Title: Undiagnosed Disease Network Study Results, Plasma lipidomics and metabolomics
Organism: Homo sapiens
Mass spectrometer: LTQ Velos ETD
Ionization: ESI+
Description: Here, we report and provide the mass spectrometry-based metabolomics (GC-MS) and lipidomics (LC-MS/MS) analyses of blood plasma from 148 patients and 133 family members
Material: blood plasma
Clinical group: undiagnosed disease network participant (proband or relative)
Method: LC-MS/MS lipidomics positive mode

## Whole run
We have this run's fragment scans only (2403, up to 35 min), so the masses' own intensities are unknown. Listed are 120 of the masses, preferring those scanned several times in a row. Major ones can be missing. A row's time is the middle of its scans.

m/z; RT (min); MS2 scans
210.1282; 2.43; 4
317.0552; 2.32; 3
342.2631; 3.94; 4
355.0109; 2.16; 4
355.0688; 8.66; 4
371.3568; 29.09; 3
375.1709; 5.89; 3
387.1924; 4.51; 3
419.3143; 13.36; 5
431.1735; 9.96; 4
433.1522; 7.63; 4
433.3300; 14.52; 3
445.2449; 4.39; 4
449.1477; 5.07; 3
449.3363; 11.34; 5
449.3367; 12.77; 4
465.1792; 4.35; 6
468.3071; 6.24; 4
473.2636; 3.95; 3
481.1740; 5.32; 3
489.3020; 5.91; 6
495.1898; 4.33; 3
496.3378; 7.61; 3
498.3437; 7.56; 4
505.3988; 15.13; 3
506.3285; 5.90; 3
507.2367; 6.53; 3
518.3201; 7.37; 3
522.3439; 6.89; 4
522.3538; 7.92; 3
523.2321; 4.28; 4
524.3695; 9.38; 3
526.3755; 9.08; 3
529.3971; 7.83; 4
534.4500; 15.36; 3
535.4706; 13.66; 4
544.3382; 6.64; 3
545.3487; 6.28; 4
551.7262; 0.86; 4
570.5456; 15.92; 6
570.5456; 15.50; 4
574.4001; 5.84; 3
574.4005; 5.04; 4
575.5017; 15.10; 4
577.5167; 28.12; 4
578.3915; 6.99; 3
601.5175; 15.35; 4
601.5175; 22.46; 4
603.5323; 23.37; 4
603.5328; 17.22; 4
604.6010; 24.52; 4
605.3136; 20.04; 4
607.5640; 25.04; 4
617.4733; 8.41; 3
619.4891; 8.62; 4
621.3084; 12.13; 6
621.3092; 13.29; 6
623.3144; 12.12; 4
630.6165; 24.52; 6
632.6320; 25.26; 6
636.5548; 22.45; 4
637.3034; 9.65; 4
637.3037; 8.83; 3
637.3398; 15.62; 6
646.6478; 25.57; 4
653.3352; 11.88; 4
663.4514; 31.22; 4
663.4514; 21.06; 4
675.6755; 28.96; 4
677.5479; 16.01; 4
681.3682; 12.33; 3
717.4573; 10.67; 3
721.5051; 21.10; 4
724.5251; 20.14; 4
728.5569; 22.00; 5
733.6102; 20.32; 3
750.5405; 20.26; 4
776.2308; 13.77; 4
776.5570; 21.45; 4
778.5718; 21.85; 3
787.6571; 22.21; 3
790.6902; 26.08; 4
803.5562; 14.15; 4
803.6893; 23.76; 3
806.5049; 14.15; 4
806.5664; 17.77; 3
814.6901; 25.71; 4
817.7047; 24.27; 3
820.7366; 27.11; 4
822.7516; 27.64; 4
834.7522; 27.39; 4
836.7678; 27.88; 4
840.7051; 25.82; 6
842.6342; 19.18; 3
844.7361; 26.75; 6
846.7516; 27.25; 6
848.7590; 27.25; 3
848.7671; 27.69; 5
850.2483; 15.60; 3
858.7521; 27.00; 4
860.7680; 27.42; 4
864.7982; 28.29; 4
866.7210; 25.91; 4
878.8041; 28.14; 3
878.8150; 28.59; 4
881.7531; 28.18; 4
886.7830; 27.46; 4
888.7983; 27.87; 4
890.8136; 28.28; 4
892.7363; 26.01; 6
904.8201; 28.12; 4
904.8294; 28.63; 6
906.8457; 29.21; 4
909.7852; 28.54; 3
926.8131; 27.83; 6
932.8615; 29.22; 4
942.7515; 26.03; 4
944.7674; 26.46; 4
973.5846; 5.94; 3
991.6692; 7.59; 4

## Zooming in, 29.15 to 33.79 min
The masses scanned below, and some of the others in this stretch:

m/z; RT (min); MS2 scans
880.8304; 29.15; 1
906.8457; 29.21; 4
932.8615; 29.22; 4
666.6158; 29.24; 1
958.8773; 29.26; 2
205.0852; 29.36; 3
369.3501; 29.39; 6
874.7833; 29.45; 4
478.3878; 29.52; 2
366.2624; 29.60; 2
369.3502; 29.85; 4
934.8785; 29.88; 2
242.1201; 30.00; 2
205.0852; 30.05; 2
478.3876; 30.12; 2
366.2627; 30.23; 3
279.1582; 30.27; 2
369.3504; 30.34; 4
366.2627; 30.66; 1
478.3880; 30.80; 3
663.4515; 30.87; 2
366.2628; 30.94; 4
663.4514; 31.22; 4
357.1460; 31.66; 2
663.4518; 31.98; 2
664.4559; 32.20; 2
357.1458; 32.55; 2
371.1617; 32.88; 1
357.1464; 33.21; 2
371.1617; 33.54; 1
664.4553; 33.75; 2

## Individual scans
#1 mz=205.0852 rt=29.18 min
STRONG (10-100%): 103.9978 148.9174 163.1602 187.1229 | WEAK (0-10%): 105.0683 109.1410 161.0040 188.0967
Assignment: The ion is C12H13O3+. This scan alone may not settle the call. Some main peaks are unassigned, so the spectrum may be mixed.

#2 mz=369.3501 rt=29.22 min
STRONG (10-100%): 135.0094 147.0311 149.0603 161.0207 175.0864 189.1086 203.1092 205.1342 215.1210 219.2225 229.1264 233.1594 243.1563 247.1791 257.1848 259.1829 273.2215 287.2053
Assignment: The ion is C27H45+. This scan alone may not settle the call. Some main peaks are unassigned, so the spectrum may be mixed.

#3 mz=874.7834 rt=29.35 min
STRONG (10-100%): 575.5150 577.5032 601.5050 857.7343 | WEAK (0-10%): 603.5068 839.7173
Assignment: The ion is C55H104NO6+.

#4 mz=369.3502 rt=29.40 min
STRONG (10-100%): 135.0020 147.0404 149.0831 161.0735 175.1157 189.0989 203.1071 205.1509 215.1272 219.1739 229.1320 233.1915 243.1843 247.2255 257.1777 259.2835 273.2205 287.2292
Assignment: The ion is C27H45+. This scan alone may not settle the call. Some main peaks are unassigned, so the spectrum may be mixed.

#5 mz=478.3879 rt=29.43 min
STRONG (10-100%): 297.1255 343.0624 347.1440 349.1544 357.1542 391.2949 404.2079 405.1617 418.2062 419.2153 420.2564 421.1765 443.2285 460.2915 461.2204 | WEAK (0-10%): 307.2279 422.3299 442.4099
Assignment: Best ion formula, uncertain: C29H52NO4+. Some main peaks are unassigned, so the spectrum may be mixed.

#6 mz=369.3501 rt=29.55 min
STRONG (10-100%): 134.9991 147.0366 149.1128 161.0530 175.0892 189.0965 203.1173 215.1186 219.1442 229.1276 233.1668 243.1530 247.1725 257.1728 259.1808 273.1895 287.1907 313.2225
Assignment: The ion is C27H45+. This scan alone may not settle the call. Some main peaks are unassigned, so the spectrum may be mixed.

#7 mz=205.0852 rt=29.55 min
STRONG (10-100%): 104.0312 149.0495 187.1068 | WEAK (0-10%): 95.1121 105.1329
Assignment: Best ion formula, uncertain: C12H13O3+. This scan alone may not settle the call. Some main peaks are unassigned, so the spectrum may be mixed.

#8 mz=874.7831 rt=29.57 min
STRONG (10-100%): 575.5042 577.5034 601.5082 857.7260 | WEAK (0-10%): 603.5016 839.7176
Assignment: The ion is C55H104NO6+.

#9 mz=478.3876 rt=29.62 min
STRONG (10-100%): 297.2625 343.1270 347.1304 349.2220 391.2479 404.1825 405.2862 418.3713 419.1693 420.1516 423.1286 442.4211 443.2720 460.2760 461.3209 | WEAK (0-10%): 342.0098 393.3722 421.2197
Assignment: Best ion formula, uncertain: C29H52NO4+. Some main peaks are unassigned, so the spectrum may be mixed.

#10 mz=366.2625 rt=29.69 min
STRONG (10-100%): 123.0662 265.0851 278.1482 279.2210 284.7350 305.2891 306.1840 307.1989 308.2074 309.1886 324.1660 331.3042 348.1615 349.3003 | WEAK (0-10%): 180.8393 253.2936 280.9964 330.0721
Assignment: Best ion formula, uncertain: C21H36NO4+. This scan alone may not settle the call. Some main peaks are unassigned, so the spectrum may be mixed.

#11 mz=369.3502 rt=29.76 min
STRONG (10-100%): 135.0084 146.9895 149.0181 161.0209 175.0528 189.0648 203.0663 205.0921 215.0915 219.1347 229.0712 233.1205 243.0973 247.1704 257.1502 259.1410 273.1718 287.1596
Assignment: The ion is C27H45+. This scan alone may not settle the call. Some main peaks are unassigned, so the spectrum may be mixed.

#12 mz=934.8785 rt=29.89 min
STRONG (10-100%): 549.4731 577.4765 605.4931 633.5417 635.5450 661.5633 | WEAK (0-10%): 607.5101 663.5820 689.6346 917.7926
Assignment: Best ion formula, uncertain: C59H116NO6+. Some main peaks are unassigned, so the spectrum may be mixed.

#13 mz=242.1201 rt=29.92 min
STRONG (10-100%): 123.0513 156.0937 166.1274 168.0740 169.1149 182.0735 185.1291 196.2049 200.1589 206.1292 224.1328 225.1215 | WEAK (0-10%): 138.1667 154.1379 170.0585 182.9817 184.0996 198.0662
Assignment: Best ion formula, uncertain: C12H20NO2S+. This scan alone may not settle the call. Some main peaks are unassigned, so the spectrum may be mixed.

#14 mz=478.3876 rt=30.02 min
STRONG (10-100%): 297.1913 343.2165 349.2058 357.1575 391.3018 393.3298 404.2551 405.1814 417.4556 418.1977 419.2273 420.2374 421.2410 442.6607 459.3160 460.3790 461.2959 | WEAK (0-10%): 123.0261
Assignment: The ion is C29H52NO4+. Some main peaks are unassigned, so the spectrum may be mixed.

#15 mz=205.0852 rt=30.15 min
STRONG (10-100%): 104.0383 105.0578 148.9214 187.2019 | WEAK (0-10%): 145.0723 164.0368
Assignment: Best ion formula, uncertain: C12H13O3+. This scan alone may not settle the call. Some main peaks are unassigned, so the spectrum may be mixed.

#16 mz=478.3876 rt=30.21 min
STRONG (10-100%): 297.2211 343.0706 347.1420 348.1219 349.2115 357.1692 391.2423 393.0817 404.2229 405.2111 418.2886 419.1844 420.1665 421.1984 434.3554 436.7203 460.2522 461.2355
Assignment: Best ion formula, uncertain: C29H52NO4+. Some main peaks are unassigned, so the spectrum may be mixed.

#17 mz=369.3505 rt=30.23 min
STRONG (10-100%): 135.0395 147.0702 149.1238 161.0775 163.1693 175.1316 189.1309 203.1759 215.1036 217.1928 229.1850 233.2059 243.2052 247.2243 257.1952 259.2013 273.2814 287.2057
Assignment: Best ion formula, uncertain: C27H45+. This scan alone may not settle the call. Some main peaks are unassigned, so the spectrum may be mixed.

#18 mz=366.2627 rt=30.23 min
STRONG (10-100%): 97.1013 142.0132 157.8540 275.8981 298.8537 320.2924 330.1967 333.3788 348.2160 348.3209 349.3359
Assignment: Best ion formula, uncertain: C21H36NO4+. This scan alone may not settle the call.

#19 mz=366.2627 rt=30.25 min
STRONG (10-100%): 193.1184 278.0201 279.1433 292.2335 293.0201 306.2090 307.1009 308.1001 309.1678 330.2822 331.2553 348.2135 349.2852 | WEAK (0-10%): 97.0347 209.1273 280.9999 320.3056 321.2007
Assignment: Best ion formula, uncertain: C21H36NO4+. Some main peaks are unassigned, so the spectrum may be mixed.

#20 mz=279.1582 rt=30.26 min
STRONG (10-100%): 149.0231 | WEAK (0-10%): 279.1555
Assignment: Ion C16H23O4+, likely [M+H]+ of C16H22O4; structure open. Class: Benzene and substituted derivatives.
Annotated peaks: 149.0231 = C8H5O3+ loss of C8H18O; 279.1555 = precursor
Structure candidates for C16H22O4 [M+H]+, most likely first: Dibutyl phthalate, CCCCOC(=O)c1ccccc1C(=O)OCCCC, p=0.27; Diisobutyl phthalate, CC(C)COC(=O)c1ccccc1C(=O)OCC(C)C, p=0.06; Octyl hydrogen phthalate, CCCCCCCCOC(=O)c1ccccc1C(=O)O, p=0.05; other, p=0.62

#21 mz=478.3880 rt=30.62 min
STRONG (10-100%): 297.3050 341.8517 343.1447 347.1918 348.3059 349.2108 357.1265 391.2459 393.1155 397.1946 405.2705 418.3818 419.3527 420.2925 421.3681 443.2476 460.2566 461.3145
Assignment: Best ion formula, uncertain: C29H52NO4+. Some main peaks are unassigned, so the spectrum may be mixed.

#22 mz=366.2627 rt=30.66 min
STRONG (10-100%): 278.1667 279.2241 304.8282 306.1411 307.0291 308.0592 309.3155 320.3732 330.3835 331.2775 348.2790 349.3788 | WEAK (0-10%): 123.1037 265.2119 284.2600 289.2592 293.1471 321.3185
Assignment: Best ion formula, uncertain: C21H36NO4+. Some main peaks are unassigned, so the spectrum may be mixed.

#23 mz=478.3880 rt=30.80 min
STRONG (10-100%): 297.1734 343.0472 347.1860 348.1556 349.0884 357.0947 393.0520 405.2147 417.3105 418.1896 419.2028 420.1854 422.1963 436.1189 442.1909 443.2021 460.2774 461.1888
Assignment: Best ion formula, uncertain: C29H52NO4+. Some main peaks are unassigned, so the spectrum may be mixed.

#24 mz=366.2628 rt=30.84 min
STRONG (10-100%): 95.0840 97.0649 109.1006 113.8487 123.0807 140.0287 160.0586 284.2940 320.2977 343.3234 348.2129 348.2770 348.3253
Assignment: Best ion formula, uncertain: C21H36NO4+.

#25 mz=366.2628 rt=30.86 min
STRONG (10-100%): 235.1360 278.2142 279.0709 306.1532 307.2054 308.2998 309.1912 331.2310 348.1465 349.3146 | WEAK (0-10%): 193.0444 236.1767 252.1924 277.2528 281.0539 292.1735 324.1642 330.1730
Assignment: Best ion formula, uncertain: C21H36NO4+. This scan alone may not settle the call. Some main peaks are unassigned, so the spectrum may be mixed.

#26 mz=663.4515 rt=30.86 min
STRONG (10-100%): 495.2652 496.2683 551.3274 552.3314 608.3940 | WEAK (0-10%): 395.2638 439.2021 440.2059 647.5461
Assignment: [M+H]+ of C42H63O4P, probably Tris(2,4-di-tert-butylphenyl)phosphate, CC(C)(C)c1ccc(OP(=O)(Oc2ccc(C(C)(C)C)cc2C(C)(C)C)Oc2ccc(C(C)(C)C)cc2C(C)(C)C)c(C(C)(C)C)c1.

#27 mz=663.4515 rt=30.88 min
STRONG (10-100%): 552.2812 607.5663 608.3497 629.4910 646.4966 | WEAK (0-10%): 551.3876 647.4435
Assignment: The ion is C42H64O4P+. This scan alone may not settle the call. Some main peaks are unassigned, so the spectrum may be mixed.

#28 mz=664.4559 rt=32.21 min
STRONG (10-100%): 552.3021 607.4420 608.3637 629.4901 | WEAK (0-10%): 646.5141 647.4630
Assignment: Best ion formula, uncertain: C42H64O4P+. The selected precursor is its M+1 isotope peak.

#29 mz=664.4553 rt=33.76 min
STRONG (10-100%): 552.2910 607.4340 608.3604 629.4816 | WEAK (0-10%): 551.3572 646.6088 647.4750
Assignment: Best ion formula, uncertain: C42H64O4P+. The selected precursor is its M+1 isotope peak.

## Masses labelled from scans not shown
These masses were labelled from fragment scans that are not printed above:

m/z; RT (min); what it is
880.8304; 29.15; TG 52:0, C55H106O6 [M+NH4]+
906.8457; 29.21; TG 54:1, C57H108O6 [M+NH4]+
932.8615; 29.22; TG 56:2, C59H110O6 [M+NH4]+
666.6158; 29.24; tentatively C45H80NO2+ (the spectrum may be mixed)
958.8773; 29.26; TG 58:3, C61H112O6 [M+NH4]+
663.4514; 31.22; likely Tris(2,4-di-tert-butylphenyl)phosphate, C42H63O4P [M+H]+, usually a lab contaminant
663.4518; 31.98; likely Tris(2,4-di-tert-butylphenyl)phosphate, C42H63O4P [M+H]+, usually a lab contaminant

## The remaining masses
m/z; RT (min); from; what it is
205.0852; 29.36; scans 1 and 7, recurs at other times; probably C12H13O3+ (the spectrum may be mixed) (perhaps background, or a peak's tail)
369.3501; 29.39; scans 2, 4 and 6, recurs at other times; probably C27H45+ (the spectrum may be mixed) (perhaps background, or a peak's tail)
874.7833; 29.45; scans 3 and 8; probably C55H104NO6+
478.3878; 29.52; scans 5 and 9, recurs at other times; tentatively C29H52NO4+ (the spectrum may be mixed) (perhaps background, or a peak's tail)
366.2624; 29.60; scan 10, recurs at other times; tentatively C21H36NO4+ (the spectrum may be mixed) (perhaps background, or a peak's tail)
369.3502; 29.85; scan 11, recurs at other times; probably C27H45+ (the spectrum may be mixed) (perhaps background, or a peak's tail)
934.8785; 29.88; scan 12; tentatively C59H116NO6+ (the spectrum may be mixed)
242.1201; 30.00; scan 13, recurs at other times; tentatively C12H20NO2S+ (the spectrum may be mixed) (perhaps background, or a peak's tail)
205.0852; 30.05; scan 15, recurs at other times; tentatively C12H13O3+ (the spectrum may be mixed) (perhaps background, or a peak's tail)
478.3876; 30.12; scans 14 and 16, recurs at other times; probably C29H52NO4+ (the spectrum may be mixed) (perhaps background, or a peak's tail)
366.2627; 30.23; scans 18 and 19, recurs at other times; tentatively C21H36NO4+ (perhaps background, or a peak's tail)
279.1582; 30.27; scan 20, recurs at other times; probably C16H22O4 [M+H]+ (perhaps background, or a peak's tail)
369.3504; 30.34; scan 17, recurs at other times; tentatively C27H45+ (the spectrum may be mixed) (perhaps background, or a peak's tail)
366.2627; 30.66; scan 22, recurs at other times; tentatively C21H36NO4+ (the spectrum may be mixed) (perhaps background, or a peak's tail)
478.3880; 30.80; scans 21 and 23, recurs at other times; tentatively C29H52NO4+ (the spectrum may be mixed) (perhaps background, or a peak's tail)
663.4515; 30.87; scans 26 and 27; likely Tris(2,4-di-tert-butylphenyl)phosphate, C42H63O4P [M+H]+, usually a lab contaminant
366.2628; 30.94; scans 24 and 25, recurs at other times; tentatively C21H36NO4+ (perhaps background, or a peak's tail)
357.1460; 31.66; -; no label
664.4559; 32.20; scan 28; perhaps an isotope peak of C42H64O4P+
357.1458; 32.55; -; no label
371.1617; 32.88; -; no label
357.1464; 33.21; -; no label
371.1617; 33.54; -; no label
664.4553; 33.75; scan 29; perhaps an isotope peak of C42H64O4P+